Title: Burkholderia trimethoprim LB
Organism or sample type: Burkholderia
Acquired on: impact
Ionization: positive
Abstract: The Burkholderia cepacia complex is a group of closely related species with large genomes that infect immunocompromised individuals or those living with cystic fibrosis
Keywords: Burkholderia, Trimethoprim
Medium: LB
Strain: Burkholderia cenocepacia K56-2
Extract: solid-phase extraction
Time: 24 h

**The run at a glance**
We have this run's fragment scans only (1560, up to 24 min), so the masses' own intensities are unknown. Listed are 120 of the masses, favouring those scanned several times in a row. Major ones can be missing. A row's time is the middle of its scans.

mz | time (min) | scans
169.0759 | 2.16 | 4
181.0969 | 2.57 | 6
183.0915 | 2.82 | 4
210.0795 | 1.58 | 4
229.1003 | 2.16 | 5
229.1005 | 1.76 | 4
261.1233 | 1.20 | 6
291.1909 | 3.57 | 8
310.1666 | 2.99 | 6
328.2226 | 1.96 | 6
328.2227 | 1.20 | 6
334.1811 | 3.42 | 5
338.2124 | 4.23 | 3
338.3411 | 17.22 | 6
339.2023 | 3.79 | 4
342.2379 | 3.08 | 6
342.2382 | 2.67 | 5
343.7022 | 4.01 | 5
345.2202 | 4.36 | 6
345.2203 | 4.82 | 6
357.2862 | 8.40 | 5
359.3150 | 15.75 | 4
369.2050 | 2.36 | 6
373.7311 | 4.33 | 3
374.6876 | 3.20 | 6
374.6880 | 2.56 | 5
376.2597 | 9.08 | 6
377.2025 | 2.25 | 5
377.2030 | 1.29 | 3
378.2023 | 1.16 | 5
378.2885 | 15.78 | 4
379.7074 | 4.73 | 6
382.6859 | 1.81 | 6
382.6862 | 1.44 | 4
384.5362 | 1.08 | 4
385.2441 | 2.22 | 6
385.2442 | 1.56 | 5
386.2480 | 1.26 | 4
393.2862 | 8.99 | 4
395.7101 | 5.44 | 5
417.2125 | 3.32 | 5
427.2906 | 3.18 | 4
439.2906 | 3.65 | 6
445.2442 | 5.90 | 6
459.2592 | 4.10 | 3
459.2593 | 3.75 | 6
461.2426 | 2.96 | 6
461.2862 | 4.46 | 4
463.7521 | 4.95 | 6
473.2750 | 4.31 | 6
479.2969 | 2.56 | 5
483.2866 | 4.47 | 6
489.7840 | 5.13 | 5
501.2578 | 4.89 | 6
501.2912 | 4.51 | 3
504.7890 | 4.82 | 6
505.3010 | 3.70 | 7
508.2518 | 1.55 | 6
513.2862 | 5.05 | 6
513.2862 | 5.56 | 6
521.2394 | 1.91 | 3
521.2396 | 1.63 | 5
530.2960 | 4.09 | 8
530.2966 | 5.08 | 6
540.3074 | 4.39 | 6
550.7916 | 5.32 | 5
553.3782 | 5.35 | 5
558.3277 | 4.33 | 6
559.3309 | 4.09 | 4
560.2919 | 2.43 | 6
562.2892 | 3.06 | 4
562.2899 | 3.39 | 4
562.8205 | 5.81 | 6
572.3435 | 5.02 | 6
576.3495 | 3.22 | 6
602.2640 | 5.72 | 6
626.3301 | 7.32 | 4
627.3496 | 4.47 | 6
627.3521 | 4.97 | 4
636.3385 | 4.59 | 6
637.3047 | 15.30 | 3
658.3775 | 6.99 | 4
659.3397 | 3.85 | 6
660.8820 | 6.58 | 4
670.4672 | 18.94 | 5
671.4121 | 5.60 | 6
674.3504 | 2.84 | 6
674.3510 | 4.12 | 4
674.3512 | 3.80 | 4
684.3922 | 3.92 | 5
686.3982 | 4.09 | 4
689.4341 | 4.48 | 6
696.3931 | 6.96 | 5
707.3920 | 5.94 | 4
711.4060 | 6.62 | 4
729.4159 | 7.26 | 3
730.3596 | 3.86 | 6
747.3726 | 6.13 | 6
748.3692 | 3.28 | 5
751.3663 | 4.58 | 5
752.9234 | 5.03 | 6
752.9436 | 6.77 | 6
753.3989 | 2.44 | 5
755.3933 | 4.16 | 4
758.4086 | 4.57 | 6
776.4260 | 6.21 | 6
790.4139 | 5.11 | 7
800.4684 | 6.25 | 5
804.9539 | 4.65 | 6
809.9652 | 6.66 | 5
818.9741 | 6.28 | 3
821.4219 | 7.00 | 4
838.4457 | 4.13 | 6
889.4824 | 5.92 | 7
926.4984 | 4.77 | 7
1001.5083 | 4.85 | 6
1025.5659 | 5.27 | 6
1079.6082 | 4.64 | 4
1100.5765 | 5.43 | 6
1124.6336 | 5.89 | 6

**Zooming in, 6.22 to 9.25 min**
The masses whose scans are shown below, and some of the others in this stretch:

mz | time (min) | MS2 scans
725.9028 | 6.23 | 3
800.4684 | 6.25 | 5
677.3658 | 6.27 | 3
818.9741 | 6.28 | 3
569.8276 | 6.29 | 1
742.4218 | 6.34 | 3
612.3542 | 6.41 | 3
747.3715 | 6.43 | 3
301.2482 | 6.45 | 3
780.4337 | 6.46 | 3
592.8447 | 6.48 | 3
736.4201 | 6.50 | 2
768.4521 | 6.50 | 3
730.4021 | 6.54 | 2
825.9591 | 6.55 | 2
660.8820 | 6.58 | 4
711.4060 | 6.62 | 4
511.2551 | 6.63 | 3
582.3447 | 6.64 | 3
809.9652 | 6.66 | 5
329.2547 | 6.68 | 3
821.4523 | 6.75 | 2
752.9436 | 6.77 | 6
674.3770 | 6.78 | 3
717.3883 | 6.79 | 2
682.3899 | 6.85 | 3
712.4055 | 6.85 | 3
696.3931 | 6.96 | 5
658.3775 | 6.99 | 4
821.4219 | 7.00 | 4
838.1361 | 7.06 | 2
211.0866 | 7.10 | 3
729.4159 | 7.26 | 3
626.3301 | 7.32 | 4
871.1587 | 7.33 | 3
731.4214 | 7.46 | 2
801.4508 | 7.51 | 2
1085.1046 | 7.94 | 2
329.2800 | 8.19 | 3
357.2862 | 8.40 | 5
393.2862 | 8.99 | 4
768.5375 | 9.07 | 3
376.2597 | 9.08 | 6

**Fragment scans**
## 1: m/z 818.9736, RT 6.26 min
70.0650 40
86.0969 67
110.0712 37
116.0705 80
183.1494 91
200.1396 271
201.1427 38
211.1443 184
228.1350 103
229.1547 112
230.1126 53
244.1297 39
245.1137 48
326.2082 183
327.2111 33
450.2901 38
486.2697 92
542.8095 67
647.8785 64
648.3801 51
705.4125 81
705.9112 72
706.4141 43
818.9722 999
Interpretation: Fragments with one fitting formula: 116.0705 C5H10NO2+, 86.0969 C5H12N+, 70.0650 C4H8N+. Often a marker: 86.0969 (leucine or isoleucine immonium); isomers are possible. No formula scored well. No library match.

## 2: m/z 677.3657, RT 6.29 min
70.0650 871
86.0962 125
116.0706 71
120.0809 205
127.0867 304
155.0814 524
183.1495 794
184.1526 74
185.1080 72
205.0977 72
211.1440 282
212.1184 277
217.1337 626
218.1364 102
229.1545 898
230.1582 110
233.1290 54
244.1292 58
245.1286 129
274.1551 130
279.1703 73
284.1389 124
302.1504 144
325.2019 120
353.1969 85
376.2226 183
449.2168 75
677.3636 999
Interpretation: Ion C36H49N6O7+, likely [M+H]+ of C36H48N6O7; structure open.
Peaks: 70.0650 = C4H8N+ | 86.0962 = C5H12N+ | 116.0706 = C5H10NO2+ | 127.0867 = C6H11N2O+ | 155.0814 = C7H11N2O2+ | 185.1080 = C12H13N2+ | 205.0977 = C11H13N2O2+ | 211.1440 = C11H19N2O2+ | 212.1184 = C13H14N3+ | 217.1337 = C13H17N2O+ | 233.1290 = C13H17N2O2+ | 244.1292 = C10H18N3O4+ | 245.1286 = C14H17N2O2+ | 274.1551 = C15H20N3O2+ | 279.1703 = C15H23N2O3+ | 284.1389 = C16H18N3O2+ | 302.1504 = C16H20N3O3+ | 376.2226 = C20H30N3O4+ | 677.3636 = C36H49N6O7+ precursor

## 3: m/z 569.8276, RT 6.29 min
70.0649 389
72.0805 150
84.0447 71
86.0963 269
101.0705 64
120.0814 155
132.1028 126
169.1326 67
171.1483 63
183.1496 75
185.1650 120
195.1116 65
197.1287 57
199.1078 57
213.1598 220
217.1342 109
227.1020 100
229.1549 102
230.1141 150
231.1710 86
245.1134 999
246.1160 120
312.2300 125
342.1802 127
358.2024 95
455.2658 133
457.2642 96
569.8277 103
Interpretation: Fragments with one fitting formula: 132.1028 C6H14NO2+, 101.0705 C4H9N2O+, 86.0963 C5H12N+, 84.0447 C4H6NO+, 72.0805 C4H10N+, 70.0649 C4H8N+. Often a marker: 86.0963 (leucine or isoleucine immonium), 70.0649 (proline immonium); isomers are possible. No formula scored well. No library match.

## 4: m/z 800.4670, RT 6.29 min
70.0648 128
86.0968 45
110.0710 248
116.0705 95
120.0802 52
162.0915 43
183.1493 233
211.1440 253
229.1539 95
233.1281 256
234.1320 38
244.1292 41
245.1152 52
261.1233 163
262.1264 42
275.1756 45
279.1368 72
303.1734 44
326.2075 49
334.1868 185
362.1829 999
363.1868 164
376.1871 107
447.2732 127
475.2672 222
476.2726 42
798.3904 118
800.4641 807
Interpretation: Fragments with one fitting formula: 116.0705 C5H10NO2+, 110.0710 C5H8N3+, 70.0648 C4H8N+. Often a marker: 110.0710 (histidine immonium); isomers are possible. No formula scored well. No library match.

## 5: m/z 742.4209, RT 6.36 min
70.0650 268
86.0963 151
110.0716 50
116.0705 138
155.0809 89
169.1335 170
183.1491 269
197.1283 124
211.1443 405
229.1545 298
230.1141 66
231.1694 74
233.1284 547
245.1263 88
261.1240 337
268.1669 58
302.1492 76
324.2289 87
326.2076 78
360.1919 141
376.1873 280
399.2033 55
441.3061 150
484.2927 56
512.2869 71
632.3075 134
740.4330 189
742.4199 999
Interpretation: Fragments with one fitting formula: 116.0705 C5H10NO2+, 86.0963 C5H12N+, 70.0650 C4H8N+. Often a marker: 86.0963 (leucine or isoleucine immonium), 70.0650 (proline immonium); isomers are possible. No formula scored well. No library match.

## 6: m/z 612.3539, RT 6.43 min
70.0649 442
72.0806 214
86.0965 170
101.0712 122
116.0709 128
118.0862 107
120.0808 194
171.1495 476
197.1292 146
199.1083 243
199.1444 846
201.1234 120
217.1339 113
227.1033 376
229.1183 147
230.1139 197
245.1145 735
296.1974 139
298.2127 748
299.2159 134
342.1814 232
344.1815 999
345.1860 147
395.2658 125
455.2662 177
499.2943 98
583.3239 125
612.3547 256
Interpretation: Fragments with one fitting formula: 171.1495 C9H19N2O+, 118.0862 C5H12NO2+, 116.0709 C5H10NO2+, 101.0712 C4H9N2O+, 86.0965 C5H12N+, 72.0806 C4H10N+, 70.0649 C4H8N+. Often a marker: 86.0965 (leucine or isoleucine immonium), 70.0649 (proline immonium); isomers are possible. No formula scored well. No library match.

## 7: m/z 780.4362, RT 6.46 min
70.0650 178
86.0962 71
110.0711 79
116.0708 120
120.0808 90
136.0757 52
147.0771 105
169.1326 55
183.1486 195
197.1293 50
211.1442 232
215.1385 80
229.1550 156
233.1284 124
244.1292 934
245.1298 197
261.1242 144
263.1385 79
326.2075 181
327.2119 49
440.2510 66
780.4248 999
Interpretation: Fragments with one fitting formula: 116.0708 C5H10NO2+, 110.0711 C5H8N3+, 86.0962 C5H12N+, 70.0650 C4H8N+. Often a marker: 70.0650 (proline immonium); isomers are possible. No formula scored well. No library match.

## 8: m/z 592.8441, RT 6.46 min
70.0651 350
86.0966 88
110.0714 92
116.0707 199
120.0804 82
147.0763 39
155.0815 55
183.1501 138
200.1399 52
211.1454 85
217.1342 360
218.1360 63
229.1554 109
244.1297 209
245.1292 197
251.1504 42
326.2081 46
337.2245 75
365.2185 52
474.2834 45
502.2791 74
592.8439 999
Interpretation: Fragments with one fitting formula: 147.0763 C5H11N2O3+, 116.0707 C5H10NO2+, 86.0966 C5H12N+, 70.0651 C4H8N+. Often a marker: 86.0966 (leucine or isoleucine immonium), 70.0651 (proline immonium); isomers are possible. No formula scored well. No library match.

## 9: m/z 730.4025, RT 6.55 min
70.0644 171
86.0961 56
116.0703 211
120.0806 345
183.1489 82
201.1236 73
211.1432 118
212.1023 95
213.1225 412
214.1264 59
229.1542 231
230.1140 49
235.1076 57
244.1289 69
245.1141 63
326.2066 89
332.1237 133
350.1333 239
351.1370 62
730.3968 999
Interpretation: Fragments with one fitting formula: 116.0703 C5H10NO2+, 86.0961 C5H12N+, 70.0644 C4H8N+. Often a marker: 70.0644 (proline immonium); isomers are possible. No formula scored well. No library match.

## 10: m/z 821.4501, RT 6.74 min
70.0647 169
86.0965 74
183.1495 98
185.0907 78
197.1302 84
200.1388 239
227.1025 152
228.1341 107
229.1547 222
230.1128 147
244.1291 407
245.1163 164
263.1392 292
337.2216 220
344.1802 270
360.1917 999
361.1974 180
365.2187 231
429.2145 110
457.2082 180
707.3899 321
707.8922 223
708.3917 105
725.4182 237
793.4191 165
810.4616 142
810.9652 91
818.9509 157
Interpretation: Mass differences fit C2H4 to 793.4191. Fragments with one fitting formula: 86.0965 C5H12N+, 70.0647 C4H8N+. Often a marker: 70.0647 (proline immonium); isomers are possible. No formula scored well. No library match.

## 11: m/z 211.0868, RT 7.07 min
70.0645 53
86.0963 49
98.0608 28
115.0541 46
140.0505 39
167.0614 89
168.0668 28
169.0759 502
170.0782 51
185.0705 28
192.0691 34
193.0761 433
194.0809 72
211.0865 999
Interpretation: 1-acetyl beta carboline, CC(=O)c1nccc2c1[nH]c1ccccc12; C13H10N2O, [M+H]+. No standard was run. Likely class: Harmala alkaloids.
Ranked candidates for C13H10N2O [M+H]+: 1-acetyl beta carboline, CC(=O)c1nccc2c1[nH]c1ccccc12, p=94% | none of these, p=6%
Peaks: 115.0541 = C9H7+ | 169.0759 = C11H9N2+ | 185.0705 = C11H9N2O+ | 193.0761 = C13H9N2+ | 211.0865 = C13H11N2O+ precursor

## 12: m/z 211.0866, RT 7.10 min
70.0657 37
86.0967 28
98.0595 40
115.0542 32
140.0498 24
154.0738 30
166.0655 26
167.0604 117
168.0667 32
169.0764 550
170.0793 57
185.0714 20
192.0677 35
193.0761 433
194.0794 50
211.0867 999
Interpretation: Level 2: 1-acetyl beta carboline | C13H10N2O | [M+H]+ | CC(=O)c1nccc2c1[nH]c1ccccc12. Compound class: Harmala alkaloids.
Peaks: 166.0655 = C12H8N+ | 167.0604 = C11H7N2+ | 169.0764 = C11H9N2+ | 185.0714 = C11H9N2O+ | 193.0761 = C13H9N2+ | 211.0867 = C13H11N2O+ precursor

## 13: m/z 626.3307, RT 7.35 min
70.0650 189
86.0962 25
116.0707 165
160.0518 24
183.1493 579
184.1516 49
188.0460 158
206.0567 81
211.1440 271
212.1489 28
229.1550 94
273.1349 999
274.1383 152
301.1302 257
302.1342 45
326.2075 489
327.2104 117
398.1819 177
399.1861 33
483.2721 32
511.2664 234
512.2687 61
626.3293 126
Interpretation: Ion C31H44N7O7+, likely [M+H]+ of C31H43N7O7; structure open. Likely class: Carboxylic acids and derivatives.
Peaks: 70.0650 = C4H8N+ | 116.0707 = C5H10NO2+ | 188.0460 = C9H6N3O2+ | 206.0567 = C9H8N3O3+ | 211.1440 = C11H19N2O2+ | 301.1302 = C15H17N4O3+ | 398.1819 = C20H24N5O4+ | 626.3293 = C31H44N7O7+ precursor

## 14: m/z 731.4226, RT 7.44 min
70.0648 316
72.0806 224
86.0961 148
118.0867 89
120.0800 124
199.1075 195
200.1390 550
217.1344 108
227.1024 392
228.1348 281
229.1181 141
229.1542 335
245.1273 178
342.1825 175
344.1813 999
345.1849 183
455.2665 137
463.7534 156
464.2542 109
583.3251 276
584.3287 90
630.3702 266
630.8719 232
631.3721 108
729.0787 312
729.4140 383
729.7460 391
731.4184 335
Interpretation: Fragments with one fitting formula: 118.0867 C5H12NO2+, 86.0961 C5H12N+, 72.0806 C4H10N+, 70.0648 C4H8N+. Often a marker: 70.0648 (proline immonium); isomers are possible. No formula scored well. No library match.

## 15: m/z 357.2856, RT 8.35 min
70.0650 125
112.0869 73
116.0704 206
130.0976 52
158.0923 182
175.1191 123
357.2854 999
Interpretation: Formula C18H36N4O3, ion [M+H]+. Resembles Arg-C12:0 (CCCCCCCCCCCC(=O)NC(CCCN=C(N)N)C(=O)O) but not peak for peak; possibly an isomer. The spectrum does not place double bonds or branches. Class: Organic acids and derivatives > Carboxylic acids and derivatives.
Peaks: 70.0650 = C4H8N+ | 112.0869 = C5H10N3+ | 116.0704 = C5H10NO2+ | 130.0976 = C5H12N3O+ | 158.0923 = C6H12N3O2+ | 175.1191 = C6H15N4O2+ | 357.2854 = C18H37N4O3+ precursor

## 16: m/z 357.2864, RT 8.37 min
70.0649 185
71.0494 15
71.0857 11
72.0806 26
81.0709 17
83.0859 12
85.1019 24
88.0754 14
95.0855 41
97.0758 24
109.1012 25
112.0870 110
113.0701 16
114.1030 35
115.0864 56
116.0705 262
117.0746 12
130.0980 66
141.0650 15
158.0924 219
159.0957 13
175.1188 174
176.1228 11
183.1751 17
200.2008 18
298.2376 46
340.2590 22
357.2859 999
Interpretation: [M+H]+, C18H36N4O3, CCCCCCCCCCCC(=O)NC(CCCN=C(N)N)C(=O)O, Arg-C12:0 [level 2] The spectrum does not place double bonds or branches. (Organic acids and derivatives > Carboxylic acids and derivatives).
Peaks: 70.0649 = C4H8N+ | 71.0494 = C4H7O+ | 71.0857 = C5H11+ | 72.0806 = C4H10N+ | 83.0859 = C6H11+ | 85.1019 = C6H13+ | 88.0754 = C4H10NO+ | 95.0855 = C7H11+ | 97.0758 = C5H9N2+ | 109.1012 = C8H13+ | 112.0870 = C5H10N3+ | 113.0701 = C5H9N2O+ | 114.1030 = C5H12N3+ | 115.0864 = C5H11N2O+ | 116.0705 = C5H10NO2+ | 130.0980 = C5H12N3O+ | 141.0650 = C6H9N2O2+ | 158.0924 = C6H12N3O2+ | 175.1188 = C6H15N4O2+ | 183.1751 = C12H23O+ | 200.2008 = C12H26NO+ | 298.2376 = C17H32NO3+ | 340.2590 = C18H34N3O3+ | 357.2859 = C18H37N4O3+ precursor

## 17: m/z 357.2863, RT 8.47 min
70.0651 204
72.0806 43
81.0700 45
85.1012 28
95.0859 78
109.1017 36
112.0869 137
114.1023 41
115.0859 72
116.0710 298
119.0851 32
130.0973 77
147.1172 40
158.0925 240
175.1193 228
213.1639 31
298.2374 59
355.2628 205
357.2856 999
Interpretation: Level 3: C18H36N4O3 | [M+H]+ | Arg-C12:0 or isomer | CCCCCCCCCCCC(=O)NC(CCCN=C(N)N)C(=O)O Chain isomers are possible. Belongs to Organic acids and derivatives / Carboxylic acids and derivatives.
Peaks: 70.0651 = C4H8N+ | 72.0806 = C4H10N+ | 81.0700 = C6H9+ | 85.1012 = C6H13+ | 95.0859 = C7H11+ | 109.1017 = C8H13+ | 112.0869 = C5H10N3+ | 114.1023 = C5H12N3+ | 115.0859 = C5H11N2O+ | 116.0710 = C5H10NO2+ | 130.0973 = C5H12N3O+ | 158.0925 = C6H12N3O2+ | 175.1193 = C6H15N4O2+ | 298.2374 = C17H32NO3+ | 357.2856 = C18H37N4O3+ precursor

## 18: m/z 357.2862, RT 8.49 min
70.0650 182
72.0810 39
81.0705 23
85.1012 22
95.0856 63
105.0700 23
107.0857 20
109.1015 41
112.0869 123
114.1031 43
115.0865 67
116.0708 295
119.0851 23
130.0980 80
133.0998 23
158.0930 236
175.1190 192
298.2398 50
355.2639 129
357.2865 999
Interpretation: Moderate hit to Arg-C12:0, CCCCCCCCCCCC(=O)NC(CCCN=C(N)N)C(=O)O; C18H36N4O3 as [M+H]+. The formula is firmer than the structure. The spectrum does not place double bonds or branches. Class: Organic acids and derivatives > Carboxylic acids and derivatives.
Peaks: 70.0650 = C4H8N+ | 72.0810 = C4H10N+ | 81.0705 = C6H9+ | 85.1012 = C6H13+ | 95.0856 = C7H11+ | 109.1015 = C8H13+ | 112.0869 = C5H10N3+ | 114.1031 = C5H12N3+ | 115.0865 = C5H11N2O+ | 116.0708 = C5H10NO2+ | 130.0980 = C5H12N3O+ | 158.0930 = C6H12N3O2+ | 175.1190 = C6H15N4O2+ | 357.2865 = C18H37N4O3+ precursor

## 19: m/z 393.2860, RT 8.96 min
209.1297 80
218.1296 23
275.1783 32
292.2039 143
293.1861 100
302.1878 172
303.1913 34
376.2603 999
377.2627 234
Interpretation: Ion C21H37N4O3+, likely [M+NH4]+ of C21H33N3O3; structure open. Likely class: Benzene and substituted derivatives.
Ranked candidates for C21H33N3O3 [M+NH4]+: CC(C)(C)C(=O)Nc1cc(NC(=O)C(C)(C)C)cc(NC(=O)C(C)(C)C)c1, p=52% | N-[3,5-bis(2-methylbutanoylamino)phenyl]-2-methylbutanamide, CCC(C)C(=O)Nc1cc(NC(=O)C(C)CC)cc(NC(=O)C(C)CC)c1, p=5% | none of these, p=43%
Peaks: 209.1297 = C11H17N2O2+ | 292.2039 = C18H28O3+• | 293.1861 = C16H25N2O3+ | 302.1878 = C19H26O3+• | 376.2603 = C21H34N3O3+

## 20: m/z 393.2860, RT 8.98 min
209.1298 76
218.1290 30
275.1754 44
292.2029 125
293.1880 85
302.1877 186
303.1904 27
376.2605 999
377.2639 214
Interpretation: Ion C21H37N4O3+, likely [M+NH4]+ of C21H33N3O3; structure open. Likely class: Benzene and substituted derivatives.
Ranked candidates for C21H33N3O3 [M+NH4]+: CC(C)(C)C(=O)Nc1cc(NC(=O)C(C)(C)C)cc(NC(=O)C(C)(C)C)c1, p=52% | N-[3,5-bis(2-methylbutanoylamino)phenyl]-2-methylbutanamide, CCC(C)C(=O)Nc1cc(NC(=O)C(C)CC)cc(NC(=O)C(C)CC)c1, p=5% | none of these, p=43%
Peaks: 275.1754 = C16H23N2O2+ | 292.2029 = C16H26N3O2+ | 302.1877 = C19H26O3+• | 376.2605 = C21H34N3O3+

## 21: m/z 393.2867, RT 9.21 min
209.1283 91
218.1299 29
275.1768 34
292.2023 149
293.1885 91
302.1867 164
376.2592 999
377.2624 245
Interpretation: Ion C21H37N4O3+, likely [M+NH4]+ of C21H33N3O3; structure open. Likely class: Benzene and substituted derivatives.
Ranked candidates for C21H33N3O3 [M+NH4]+: CC(C)(C)C(=O)Nc1cc(NC(=O)C(C)(C)C)cc(NC(=O)C(C)(C)C)c1, p=52% | N-[3,5-bis(2-methylbutanoylamino)phenyl]-2-methylbutanamide, CCC(C)C(=O)Nc1cc(NC(=O)C(C)CC)cc(NC(=O)C(C)CC)c1, p=5% | none of these, p=43%
Peaks: 209.1283 = C11H17N2O2+ | 292.2023 = C16H26N3O2+ | 302.1867 = C19H26O3+• | 376.2592 = C21H34N3O3+

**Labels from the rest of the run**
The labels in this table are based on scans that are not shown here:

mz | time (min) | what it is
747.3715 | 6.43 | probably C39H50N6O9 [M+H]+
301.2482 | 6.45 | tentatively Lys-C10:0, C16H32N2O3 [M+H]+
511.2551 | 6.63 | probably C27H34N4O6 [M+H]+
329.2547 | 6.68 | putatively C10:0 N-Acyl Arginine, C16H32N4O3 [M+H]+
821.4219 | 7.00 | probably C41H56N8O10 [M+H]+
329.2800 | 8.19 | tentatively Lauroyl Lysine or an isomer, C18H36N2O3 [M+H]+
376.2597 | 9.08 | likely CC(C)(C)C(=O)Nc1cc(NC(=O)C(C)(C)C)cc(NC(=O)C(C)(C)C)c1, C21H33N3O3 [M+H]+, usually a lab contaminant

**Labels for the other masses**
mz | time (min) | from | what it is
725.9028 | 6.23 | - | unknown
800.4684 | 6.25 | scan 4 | unknown
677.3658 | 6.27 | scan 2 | probably C36H48N6O7 [M+H]+
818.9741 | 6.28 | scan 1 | unknown
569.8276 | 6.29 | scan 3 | unknown
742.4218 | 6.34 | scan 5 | unknown
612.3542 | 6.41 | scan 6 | unknown
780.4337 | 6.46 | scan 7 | unknown
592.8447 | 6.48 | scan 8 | unknown
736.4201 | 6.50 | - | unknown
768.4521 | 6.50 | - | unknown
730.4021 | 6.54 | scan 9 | unknown
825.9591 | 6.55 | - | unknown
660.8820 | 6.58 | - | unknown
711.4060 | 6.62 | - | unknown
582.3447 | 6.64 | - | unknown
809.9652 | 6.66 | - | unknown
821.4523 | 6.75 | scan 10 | unknown
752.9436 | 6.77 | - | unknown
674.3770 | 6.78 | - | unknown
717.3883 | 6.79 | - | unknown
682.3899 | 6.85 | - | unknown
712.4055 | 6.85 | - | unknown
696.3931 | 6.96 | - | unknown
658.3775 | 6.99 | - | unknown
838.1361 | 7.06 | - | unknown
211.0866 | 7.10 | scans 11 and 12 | 1-acetyl beta carboline, C13H10N2O [M+H]+
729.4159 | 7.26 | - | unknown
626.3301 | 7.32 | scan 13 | probably C31H43N7O7 [M+H]+
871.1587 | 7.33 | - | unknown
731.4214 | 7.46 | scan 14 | unknown
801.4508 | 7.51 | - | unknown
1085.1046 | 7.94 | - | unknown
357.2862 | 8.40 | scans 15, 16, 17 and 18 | putatively Arg-C12:0 or an isomer, C18H36N4O3 [M+H]+
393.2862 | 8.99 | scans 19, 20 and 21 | probably C21H33N3O3 [M+NH4]+
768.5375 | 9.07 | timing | probably [2M+NH4]+ of the molecule that gives 376.2597 (C21H33N3O3), usually a lab contaminant

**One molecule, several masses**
- At 9.08 min, 2 masses probably come from one molecule, likely CC(C)(C)C(=O)Nc1cc(NC(=O)C(C)(C)C)cc(NC(=O)C(C)(C)C)c1 (C21H33N3O3), usually a lab contaminant: 376.2597 [M+H]+ and 768.5375 [2M+NH4]+.